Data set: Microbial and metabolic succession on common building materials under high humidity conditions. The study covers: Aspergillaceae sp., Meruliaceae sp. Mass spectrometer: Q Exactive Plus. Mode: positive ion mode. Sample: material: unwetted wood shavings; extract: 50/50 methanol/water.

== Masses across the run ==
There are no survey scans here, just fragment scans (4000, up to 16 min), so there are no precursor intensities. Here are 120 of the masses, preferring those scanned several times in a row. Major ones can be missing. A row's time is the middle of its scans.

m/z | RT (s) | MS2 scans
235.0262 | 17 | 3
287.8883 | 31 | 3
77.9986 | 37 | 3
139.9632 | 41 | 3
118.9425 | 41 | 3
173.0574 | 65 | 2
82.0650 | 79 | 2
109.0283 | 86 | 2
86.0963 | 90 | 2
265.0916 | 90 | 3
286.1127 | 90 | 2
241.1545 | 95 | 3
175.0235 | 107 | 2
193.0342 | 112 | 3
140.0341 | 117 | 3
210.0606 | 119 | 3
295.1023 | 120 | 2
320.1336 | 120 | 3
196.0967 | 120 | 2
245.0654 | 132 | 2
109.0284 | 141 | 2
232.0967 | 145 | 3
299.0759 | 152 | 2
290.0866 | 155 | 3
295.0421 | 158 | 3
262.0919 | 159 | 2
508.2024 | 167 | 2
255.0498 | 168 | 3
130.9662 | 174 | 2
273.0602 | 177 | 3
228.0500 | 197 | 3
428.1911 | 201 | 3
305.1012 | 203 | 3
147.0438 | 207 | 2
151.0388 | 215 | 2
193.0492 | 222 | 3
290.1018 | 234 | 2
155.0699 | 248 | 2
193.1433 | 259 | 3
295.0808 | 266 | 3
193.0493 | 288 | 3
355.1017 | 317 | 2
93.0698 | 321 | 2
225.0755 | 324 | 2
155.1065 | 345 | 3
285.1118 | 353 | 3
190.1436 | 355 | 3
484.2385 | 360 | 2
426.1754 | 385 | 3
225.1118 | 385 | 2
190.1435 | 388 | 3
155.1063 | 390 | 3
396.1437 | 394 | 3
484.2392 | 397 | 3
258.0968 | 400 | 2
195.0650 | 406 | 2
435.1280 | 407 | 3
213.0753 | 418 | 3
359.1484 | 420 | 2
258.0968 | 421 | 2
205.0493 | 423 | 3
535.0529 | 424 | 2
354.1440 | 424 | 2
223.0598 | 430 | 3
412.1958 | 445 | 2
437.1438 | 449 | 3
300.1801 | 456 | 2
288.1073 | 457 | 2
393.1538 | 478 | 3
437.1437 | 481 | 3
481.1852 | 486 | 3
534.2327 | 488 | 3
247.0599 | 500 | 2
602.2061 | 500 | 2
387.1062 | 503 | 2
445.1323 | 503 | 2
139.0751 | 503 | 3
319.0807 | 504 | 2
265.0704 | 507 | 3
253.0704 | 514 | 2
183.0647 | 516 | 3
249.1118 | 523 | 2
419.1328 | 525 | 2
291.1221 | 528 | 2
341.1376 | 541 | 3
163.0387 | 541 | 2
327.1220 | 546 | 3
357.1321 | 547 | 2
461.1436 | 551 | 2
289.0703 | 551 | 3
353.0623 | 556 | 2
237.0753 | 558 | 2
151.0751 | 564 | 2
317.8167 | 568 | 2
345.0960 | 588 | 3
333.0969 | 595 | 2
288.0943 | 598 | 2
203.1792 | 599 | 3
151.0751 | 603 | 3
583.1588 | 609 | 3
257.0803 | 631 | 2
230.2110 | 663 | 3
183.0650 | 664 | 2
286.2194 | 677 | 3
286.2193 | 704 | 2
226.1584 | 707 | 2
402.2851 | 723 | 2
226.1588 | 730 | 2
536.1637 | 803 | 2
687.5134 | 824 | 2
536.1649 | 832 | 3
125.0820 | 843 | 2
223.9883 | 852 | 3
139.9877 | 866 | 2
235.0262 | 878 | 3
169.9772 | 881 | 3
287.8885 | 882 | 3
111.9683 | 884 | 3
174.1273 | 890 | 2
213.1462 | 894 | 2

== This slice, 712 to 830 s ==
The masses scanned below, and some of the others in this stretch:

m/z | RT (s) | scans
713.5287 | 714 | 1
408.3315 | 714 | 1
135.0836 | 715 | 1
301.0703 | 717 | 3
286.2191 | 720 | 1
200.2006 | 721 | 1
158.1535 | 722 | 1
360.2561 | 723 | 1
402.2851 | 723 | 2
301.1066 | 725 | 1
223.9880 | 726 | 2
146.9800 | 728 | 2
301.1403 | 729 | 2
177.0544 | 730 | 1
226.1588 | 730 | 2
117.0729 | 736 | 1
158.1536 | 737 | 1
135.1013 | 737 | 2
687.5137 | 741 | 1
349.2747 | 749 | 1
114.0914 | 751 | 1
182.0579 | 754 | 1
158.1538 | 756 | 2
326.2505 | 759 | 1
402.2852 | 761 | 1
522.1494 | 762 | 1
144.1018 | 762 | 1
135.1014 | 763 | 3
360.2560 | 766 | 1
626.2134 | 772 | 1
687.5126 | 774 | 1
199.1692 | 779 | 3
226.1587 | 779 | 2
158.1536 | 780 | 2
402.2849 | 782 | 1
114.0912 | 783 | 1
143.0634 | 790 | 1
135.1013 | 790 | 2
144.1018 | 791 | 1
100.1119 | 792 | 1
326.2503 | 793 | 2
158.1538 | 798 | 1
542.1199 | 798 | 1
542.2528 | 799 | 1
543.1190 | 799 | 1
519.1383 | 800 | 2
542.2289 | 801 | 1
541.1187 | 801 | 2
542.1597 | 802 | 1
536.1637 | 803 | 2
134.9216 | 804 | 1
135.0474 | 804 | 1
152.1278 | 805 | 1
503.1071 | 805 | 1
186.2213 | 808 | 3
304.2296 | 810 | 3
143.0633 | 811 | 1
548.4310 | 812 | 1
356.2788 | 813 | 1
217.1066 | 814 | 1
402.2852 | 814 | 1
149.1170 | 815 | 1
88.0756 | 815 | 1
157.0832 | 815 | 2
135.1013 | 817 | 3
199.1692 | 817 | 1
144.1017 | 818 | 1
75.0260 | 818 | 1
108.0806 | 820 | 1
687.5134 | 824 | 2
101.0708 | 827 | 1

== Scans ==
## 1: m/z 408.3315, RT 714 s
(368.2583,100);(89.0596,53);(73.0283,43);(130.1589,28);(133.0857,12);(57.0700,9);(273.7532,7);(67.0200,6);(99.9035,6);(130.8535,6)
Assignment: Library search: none. Formula: undetermined. Fragments with one fitting formula: 133.0857 C6H13O3+, 130.1589 C8H20N+, 89.0596 C4H9O2+, 73.0283 C3H5O2+, 57.0700 C4H9+. Commonly read as 89.0596 (polyethylene glycol unit), though other structures fit.

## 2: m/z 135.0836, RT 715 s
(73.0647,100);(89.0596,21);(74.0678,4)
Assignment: C6H15OS+; most likely C6H14OS as [M+H]+. No structure assigned. Estimated probability 0.77.
Peak assignments: 73.0647 = C4H9O+

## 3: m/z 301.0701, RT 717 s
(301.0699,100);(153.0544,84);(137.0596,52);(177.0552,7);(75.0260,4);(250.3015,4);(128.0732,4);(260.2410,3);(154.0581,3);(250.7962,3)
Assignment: Composition C16H13O6+; not identified further. Estimated probability 1.00.
Peak assignments: 301.0699 = C16H13O6+ (precursor); 177.0552 = C10H9O3+; 153.0544 = C8H9O3+; 137.0596 = C8H9O2+

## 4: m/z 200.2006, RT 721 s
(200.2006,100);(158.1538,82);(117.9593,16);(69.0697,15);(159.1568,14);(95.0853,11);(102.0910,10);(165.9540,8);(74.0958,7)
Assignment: C12H26NO+; most likely C12H25NO as [M+H]+. No structure assigned. Estimated probability 0.96.
Peak assignments: 200.2006 = C12H26NO+ (precursor); 158.1538 = C9H20NO+; 102.0910 = C5H12NO+; 95.0853 = C7H11+; 74.0958 = C4H12N+; 69.0697 = C5H9+

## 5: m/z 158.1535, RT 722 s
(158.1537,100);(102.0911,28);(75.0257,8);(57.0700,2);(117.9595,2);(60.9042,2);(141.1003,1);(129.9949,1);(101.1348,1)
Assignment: Composition C9H20NO+; not identified further. May be an in-source fragment. Estimated probability 0.98.
Peak assignments: 158.1537 = C9H20NO+ (precursor); 102.0911 = C5H12NO+; 57.0700 = C4H9+

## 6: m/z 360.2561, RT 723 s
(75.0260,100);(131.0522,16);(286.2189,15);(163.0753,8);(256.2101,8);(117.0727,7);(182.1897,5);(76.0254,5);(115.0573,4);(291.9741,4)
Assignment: Ion formula probably C19H38NO3S+. This ion alone may not settle the call. Estimated probability 0.57.
Peak assignments: 286.2189 = C16H32NOS+; 256.2101 = C15H30NS+; 182.1897 = C12H24N+; 163.0753 = C10H11O2+; 131.0522 = C6H11OS+; 117.0727 = C6H13S+; 115.0573 = C6H11S+; 75.0260 = C3H7S+

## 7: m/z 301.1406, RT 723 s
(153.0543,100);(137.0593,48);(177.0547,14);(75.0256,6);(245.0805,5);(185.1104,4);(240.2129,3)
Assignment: Ion formula probably C16H22NaO4+. This ion alone may not settle the call. Estimated probability 0.83.
Peak assignments: 177.0547 = C10H9O3+; 153.0543 = C8H9O3+; 137.0593 = C8H9O2+

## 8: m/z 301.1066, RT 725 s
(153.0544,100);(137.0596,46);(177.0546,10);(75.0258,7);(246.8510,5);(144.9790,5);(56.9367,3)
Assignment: C17H17O5+; most likely C17H16O5 as [M+H]+. No structure assigned. Estimated probability 0.98.
Candidates for C17H16O5 [M+H]+, with the chance of each: 8-Hydroxy-3,9-dimethoxypterocarpan, COc1ccc2c(c1)OCC1c3cc(O)c(OC)cc3OC21 (0.08); 4-Hydroxyhomopterocarpin, COc1ccc2c(c1)OC1c3ccc(OC)c(O)c3OCC21 (0.05); none of these (0.87)
Peak assignments: 177.0546 = C10H9O3+; 153.0544 = C8H9O3+; 137.0596 = C8H9O2+

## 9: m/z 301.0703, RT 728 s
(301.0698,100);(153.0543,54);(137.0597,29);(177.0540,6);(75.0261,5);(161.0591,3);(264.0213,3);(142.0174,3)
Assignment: Composition C16H13O6+; not identified further. Estimated probability 1.00.
Peak assignments: 301.0698 = C16H13O6+ (precursor); 177.0540 = C10H9O3+; 161.0591 = C10H9O2+; 153.0543 = C8H9O3+; 137.0597 = C8H9O2+

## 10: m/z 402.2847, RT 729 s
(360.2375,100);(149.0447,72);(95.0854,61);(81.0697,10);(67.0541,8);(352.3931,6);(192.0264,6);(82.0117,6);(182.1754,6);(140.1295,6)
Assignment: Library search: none. Formula: undetermined. Mass differences fit C3H6 to 360.2375. Fragments with one fitting formula: 95.0854 C7H11+, 81.0697 C6H9+, 67.0541 C5H7+.

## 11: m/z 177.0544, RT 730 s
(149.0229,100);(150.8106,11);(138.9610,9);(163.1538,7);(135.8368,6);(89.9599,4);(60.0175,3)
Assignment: Ion formula probably C10H9O3+. Estimated probability 0.84.
Candidates, with the chance of each: Monoethyl phthalate, CCOC(=O)c1ccccc1C(=O)O as [M+H-H2O]+ (0.20); 4-(1,3-dioxol-2-yl)benzaldehyde, O=Cc1ccc(C2OC=CO2)cc1 as [M+H]+ (0.10); none of these (0.70)
Peak assignments: 149.0229 = C8H5O3+

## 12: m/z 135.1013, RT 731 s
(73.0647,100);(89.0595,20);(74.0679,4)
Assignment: [M+H]+ of C6H14O3, probably 2-(2-Ethoxyethoxy)ethanol, CCOCCOCCO. Estimated probability 0.80.
Candidates for C6H14O3 [M+H]+, with the chance of each: 2-(2-Ethoxyethoxy)ethanol, CCOCCOCCO (0.80); none of these (0.20)
Peak assignments: 89.0595 = C4H9O2+; 73.0647 = C4H9O+ (*CCOCC)

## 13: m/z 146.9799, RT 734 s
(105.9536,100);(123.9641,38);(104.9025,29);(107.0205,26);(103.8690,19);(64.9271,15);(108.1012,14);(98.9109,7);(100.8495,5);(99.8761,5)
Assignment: Reads as inorganic or metal-containing ion. Estimated probability 0.80.

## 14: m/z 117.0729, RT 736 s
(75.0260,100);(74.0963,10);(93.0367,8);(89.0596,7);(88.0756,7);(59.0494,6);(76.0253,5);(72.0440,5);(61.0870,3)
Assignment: Ion formula probably C6H13S+. May be an in-source fragment. Estimated probability 0.79.
Peak assignments: 75.0260 = C3H7S+

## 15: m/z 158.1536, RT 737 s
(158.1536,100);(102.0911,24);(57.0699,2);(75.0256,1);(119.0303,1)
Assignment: C9H20NO+; most likely C9H19NO as [M+H]+. No structure assigned. Estimated probability 0.92.
Peak assignments: 158.1536 = C9H20NO+ (precursor); 102.0911 = C5H12NO+; 57.0699 = C4H9+

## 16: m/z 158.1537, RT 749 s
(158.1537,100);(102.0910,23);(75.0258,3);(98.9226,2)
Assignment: C9H20NO+; most likely C9H19NO as [M+H]+. No structure assigned. Estimated probability 0.92.
Peak assignments: 158.1537 = C9H20NO+ (precursor); 102.0910 = C5H12NO+

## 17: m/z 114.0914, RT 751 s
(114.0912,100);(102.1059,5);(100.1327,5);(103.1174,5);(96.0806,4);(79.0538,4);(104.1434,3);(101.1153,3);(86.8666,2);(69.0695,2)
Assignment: C6H12NO+; most likely C6H11NO as [M+H]+. No structure assigned.

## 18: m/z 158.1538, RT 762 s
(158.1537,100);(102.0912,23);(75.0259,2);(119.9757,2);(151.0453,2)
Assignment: C9H20NO+; most likely C9H19NO as [M+H]+. No structure assigned. Estimated probability 0.92.
Peak assignments: 158.1537 = C9H20NO+ (precursor); 102.0912 = C5H12NO+

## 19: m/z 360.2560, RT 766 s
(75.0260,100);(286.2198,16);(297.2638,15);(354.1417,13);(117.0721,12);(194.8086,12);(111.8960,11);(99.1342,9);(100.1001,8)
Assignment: Ion formula probably C19H38NO3S+. Estimated probability 0.73.
Peak assignments: 286.2198 = C16H32NOS+; 117.0721 = C6H13S+; 75.0260 = C3H7S+

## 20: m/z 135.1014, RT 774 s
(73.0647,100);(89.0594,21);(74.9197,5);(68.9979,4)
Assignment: Composition C6H15O3+; not identified further. This ion alone may not settle the call. Estimated probability 0.98.
Peak assignments: 89.0594 = C4H9O2+; 73.0647 = C4H9O+

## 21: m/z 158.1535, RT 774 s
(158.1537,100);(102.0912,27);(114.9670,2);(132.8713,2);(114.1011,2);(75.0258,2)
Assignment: C9H20NO+; most likely C9H19NO as [M+H]+. No structure assigned. Estimated probability 0.93.
Peak assignments: 158.1537 = C9H20NO+ (precursor); 102.0912 = C5H12NO+

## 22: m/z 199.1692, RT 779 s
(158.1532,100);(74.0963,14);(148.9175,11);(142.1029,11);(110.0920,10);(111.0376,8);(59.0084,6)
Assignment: C12H23O2+; most likely C12H22O2 as [M+H]+. No structure assigned. Some main peaks are unassigned, so the spectrum may be mixed.

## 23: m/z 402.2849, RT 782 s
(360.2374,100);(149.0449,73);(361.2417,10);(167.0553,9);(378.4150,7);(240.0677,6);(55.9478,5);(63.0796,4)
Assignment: Reads as siloxane background ion. Estimated probability 0.95.

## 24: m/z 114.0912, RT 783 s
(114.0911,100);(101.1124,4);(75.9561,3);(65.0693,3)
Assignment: Composition C6H12NO+; not identified further.

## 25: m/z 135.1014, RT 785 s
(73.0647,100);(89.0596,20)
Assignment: Composition C6H15O3+; not identified further. Estimated probability 1.00. Class: Organooxygen compounds.
Peak assignments: 89.0596 = C4H9O2+; 73.0647 = C4H9O+

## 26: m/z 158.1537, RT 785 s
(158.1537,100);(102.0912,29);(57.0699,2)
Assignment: C9H20NO+; most likely C9H19NO as [M+H]+. No structure assigned. Estimated probability 0.98.
Peak assignments: 158.1537 = C9H20NO+ (precursor); 102.0912 = C5H12NO+; 57.0699 = C4H9+

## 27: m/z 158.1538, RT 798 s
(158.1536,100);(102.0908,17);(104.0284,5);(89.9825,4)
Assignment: C9H20NO+; most likely C9H19NO as [M+H]+. No structure assigned. Estimated probability 0.91.
Peak assignments: 158.1536 = C9H20NO+ (precursor); 102.0908 = C5H12NO+

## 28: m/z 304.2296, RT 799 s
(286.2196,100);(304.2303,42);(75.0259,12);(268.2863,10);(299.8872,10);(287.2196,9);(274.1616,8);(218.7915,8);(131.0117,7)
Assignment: Ion formula probably C16H34NO2S+. A better scan would help confirm this. Estimated probability 0.85.
Candidates for C16H33NO2S [M+H]+, with the chance of each: 4-[[methyl(9-sulfanylnonyl)amino]methyl]oxan-4-ol, CN(CCCCCCCCCS)CC1(O)CCOCC1 (0.27); none of these (0.73)
Peak assignments: 304.2303 = C16H34NO2S+ (precursor); 286.2196 = C16H32NOS+; 75.0259 = C3H7S+

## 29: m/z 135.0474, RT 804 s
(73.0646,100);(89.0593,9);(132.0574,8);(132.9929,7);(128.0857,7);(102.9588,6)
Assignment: C5H11O2S+; most likely C5H10O2S as [M+H]+. No structure assigned. Estimated probability 0.71.
Candidates for C5H10O2S [M+H]+, with the chance of each: 2-methoxy-2-methylpropanethioic S-acid, COC(C)(C)C(=O)S (0.11); 3-hydroxy-2,2-dimethylpropanethioic S-acid, CC(C)(CO)C(=O)S (0.05); O-(3-methoxypropyl) methanethioate, COCCCOC=S (0.04); none of these (0.80)
Peak assignments: 89.0593 = C4H9O2+; 73.0646 = C4H9O+

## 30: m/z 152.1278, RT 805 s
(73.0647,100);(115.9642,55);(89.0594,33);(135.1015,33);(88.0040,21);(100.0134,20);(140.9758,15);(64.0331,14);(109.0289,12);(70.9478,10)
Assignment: [M+NH4]+ of C6H14O3, probably 2-(2-Ethoxyethoxy)ethanol, CCOCCOCCO. Estimated probability 0.75.
Candidates for C6H14O3 [M+NH4]+, with the chance of each: 2-(2-Ethoxyethoxy)ethanol, CCOCCOCCO (0.75); 1-ethoxy-2-ethylperoxyethane, CCOCCOOCC (0.04); none of these (0.21)
Peak assignments: 135.1015 = C6H15O3+; 89.0594 = C4H9O2+; 73.0647 = C4H9O+ (*CCOCC)

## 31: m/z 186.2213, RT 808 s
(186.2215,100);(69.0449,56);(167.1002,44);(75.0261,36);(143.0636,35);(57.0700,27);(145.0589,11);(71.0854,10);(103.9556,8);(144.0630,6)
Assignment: Ion formula probably C12H28N+. A better scan would help confirm this. Some main peaks are unassigned, so the spectrum may be mixed.

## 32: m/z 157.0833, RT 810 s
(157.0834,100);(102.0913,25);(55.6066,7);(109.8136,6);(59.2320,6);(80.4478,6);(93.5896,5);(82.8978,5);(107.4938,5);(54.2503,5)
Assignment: Composition C6H14NaO3+; not identified further. This ion alone may not settle the call.

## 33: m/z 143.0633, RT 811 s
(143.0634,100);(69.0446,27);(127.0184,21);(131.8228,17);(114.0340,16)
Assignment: C6H11N2S+; most likely C6H10N2S as [M+H]+. No structure assigned.

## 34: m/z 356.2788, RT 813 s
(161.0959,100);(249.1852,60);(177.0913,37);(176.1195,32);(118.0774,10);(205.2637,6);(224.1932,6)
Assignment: [M+NH4]+ of C20H34O4; best candidate, uncertain: 1,4-bis(2-tert-butylperoxypropan-2-yl)benzene, CC(C)(C)OOC(C)(C)c1ccc(C(C)(C)OOC(C)(C)C)cc1. Estimated probability 0.56.
Candidates for C20H34O4 [M+NH4]+, with the chance of each: 1,4-bis(2-tert-butylperoxypropan-2-yl)benzene, CC(C)(C)OOC(C)(C)c1ccc(C(C)(C)OOC(C)(C)C)cc1 (0.56); none of these (0.44)
Peak assignments: 177.0913 = C11H13O2+; 176.1195 = C12H16O+•; 161.0959 = C11H13O+

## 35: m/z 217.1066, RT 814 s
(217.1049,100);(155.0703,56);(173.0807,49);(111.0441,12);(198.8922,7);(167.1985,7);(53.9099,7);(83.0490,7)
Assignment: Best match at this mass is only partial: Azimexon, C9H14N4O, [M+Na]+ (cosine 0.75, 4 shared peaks). Candidate ion formulas, none certain: C10H17O5+ 0.78. If right, neutral C10H16O5, [M+H]+. If C10H17O5+: assigned product ions: 173.0807 C8H13O4+, 155.0703 C8H11O3+, 111.0441 C6H7O2+, 83.0490 C5H7O+.

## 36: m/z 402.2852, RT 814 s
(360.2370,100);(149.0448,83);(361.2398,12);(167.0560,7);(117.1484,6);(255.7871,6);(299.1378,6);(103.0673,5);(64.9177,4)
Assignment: Reads as siloxane background ion. Estimated probability 0.95.

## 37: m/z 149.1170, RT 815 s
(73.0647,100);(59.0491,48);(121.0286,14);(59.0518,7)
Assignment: C7H17O3+; most likely C7H16O3 as [M+H]+. No structure assigned. Estimated probability 0.98.
Candidates for C7H16O3 [M+H]+, with the chance of each: 1-(1-methoxypropan-2-yloxy)propan-2-ol, COCC(C)OCC(C)O (0.21); 2-(2-methoxypropoxy)propan-1-ol, COC(C)COC(C)CO (0.03); none of these (0.76)
Peak assignments: 73.0647 = C4H9O+; 59.0491 = C3H7O+

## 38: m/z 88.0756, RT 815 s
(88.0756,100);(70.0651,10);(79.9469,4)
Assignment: C4H10NO+; most likely C4H9NO as [M+H]+. No structure assigned. A better scan would help confirm this. Estimated probability 0.90.
Candidates for C4H9NO [M+H]+, with the chance of each: Isobutyramide, CC(C)C(N)=O (0.14); 2-(1-Aziridinyl)ethanol, OCCN1CC1 (0.04); pyrrolidin-3-ol, OC1CCNC1 (0.03); none of these (0.79)
Peak assignments: 88.0756 = C4H10NO+ (precursor); 70.0651 = C4H8N+

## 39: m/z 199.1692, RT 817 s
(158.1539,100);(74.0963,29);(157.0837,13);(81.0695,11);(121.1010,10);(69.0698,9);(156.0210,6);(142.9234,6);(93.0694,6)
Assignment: C12H23O2+; most likely C12H22O2 as [M+H]+. No structure assigned. Some main peaks are unassigned, so the spectrum may be mixed.

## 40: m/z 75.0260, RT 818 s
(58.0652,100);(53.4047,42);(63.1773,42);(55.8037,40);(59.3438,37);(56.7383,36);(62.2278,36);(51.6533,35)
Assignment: Ion formula probably C3H7S+. May be an in-source fragment.

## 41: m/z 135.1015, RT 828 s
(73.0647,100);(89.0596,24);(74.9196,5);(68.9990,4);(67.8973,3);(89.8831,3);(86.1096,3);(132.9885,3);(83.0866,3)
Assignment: Composition C6H15O3+; not identified further. This ion alone may not settle the call. Estimated probability 0.98.
Peak assignments: 89.0596 = C4H9O2+; 73.0647 = C4H9O+

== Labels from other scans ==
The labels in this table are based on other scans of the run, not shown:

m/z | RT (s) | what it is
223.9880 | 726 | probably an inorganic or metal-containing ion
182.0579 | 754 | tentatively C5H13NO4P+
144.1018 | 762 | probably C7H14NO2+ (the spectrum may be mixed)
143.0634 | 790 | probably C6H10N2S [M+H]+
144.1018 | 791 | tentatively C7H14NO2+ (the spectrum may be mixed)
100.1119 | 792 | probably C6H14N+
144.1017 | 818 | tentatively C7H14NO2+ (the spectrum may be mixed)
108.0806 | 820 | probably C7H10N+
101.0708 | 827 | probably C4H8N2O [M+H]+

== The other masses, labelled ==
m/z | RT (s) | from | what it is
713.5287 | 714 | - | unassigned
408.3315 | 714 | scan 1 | unassigned
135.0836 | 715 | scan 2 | probably C6H14OS [M+H]+
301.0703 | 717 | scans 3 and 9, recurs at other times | C16H13O6+ (perhaps background, or a peak's tail)
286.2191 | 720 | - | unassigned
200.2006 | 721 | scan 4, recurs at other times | probably C12H25NO [M+H]+ (perhaps background, or a peak's tail)
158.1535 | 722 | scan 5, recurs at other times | probably C9H20NO+ (perhaps background, or a peak's tail)
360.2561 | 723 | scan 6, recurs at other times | tentatively C19H38NO3S+ (perhaps background, or a peak's tail)
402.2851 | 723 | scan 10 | unassigned
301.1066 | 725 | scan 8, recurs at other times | probably C17H16O5 [M+H]+ (perhaps background, or a peak's tail)
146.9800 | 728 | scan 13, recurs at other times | probably an inorganic or metal-containing ion (perhaps background, or a peak's tail)
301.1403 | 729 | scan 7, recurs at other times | tentatively C16H22NaO4+ (perhaps background, or a peak's tail)
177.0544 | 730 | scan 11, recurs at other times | tentatively C10H9O3+ (perhaps background, or a peak's tail)
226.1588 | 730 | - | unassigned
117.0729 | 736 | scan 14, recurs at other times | tentatively C6H13S+ (perhaps background, or a peak's tail)
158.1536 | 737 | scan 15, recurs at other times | probably C9H19NO [M+H]+ (perhaps background, or a peak's tail)
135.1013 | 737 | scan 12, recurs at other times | likely 2-(2-Ethoxyethoxy)ethanol, C6H14O3 [M+H]+, usually a lab contaminant (perhaps background, or a peak's tail)
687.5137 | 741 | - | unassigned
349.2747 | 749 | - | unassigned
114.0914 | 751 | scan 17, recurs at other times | probably C6H11NO [M+H]+ (perhaps background, or a peak's tail)
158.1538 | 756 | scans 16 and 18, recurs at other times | probably C9H19NO [M+H]+ (perhaps background, or a peak's tail)
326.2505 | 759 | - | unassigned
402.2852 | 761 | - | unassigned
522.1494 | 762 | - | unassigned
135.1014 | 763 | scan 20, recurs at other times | probably C6H15O3+ (perhaps background, or a peak's tail)
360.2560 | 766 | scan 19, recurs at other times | tentatively C19H38NO3S+ (perhaps background, or a peak's tail)
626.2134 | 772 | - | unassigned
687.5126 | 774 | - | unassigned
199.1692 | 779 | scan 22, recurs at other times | probably C12H22O2 [M+H]+ (the spectrum may be mixed) (perhaps background, or a peak's tail)
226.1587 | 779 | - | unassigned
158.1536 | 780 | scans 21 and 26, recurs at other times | probably C9H19NO [M+H]+ (perhaps background, or a peak's tail)
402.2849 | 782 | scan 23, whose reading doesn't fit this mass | unassigned
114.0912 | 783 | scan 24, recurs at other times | probably C6H12NO+ (perhaps background, or a peak's tail)
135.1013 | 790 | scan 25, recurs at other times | C6H15O3+ (perhaps background, or a peak's tail)
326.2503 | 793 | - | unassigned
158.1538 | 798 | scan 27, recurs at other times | probably C9H19NO [M+H]+ (perhaps background, or a peak's tail)
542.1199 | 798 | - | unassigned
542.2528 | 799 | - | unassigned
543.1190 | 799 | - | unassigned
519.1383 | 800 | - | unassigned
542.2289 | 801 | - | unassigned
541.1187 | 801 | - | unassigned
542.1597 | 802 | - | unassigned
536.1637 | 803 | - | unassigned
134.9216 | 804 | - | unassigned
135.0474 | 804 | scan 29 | probably C5H10O2S [M+H]+
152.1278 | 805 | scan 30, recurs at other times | likely 2-(2-Ethoxyethoxy)ethanol, C6H14O3 [M+NH4]+, usually a lab contaminant (perhaps background, or a peak's tail)
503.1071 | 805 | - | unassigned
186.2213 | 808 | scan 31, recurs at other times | tentatively C12H28N+ (the spectrum may be mixed) (perhaps background, or a peak's tail)
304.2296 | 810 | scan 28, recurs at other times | tentatively C16H34NO2S+ (perhaps background, or a peak's tail)
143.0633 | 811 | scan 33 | probably C6H10N2S [M+H]+
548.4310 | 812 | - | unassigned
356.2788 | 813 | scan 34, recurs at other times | tentatively 1,4-bis(2-tert-butylperoxypropan-2-yl)benzene, C20H34O4 [M+NH4]+, usually a lab contaminant (perhaps background, or a peak's tail)
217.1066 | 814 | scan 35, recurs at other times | unassigned (perhaps background, or a peak's tail)
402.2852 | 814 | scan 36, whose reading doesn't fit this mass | unassigned
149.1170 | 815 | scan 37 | probably C7H16O3 [M+H]+
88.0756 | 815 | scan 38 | probably C4H9NO [M+H]+
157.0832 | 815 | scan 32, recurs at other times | probably C6H14NaO3+ (perhaps background, or a peak's tail)
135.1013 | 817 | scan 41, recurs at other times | probably C6H15O3+ (perhaps background, or a peak's tail)
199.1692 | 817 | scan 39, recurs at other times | probably C12H22O2 [M+H]+ (the spectrum may be mixed) (perhaps background, or a peak's tail)
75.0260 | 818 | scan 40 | tentatively C3H7S+
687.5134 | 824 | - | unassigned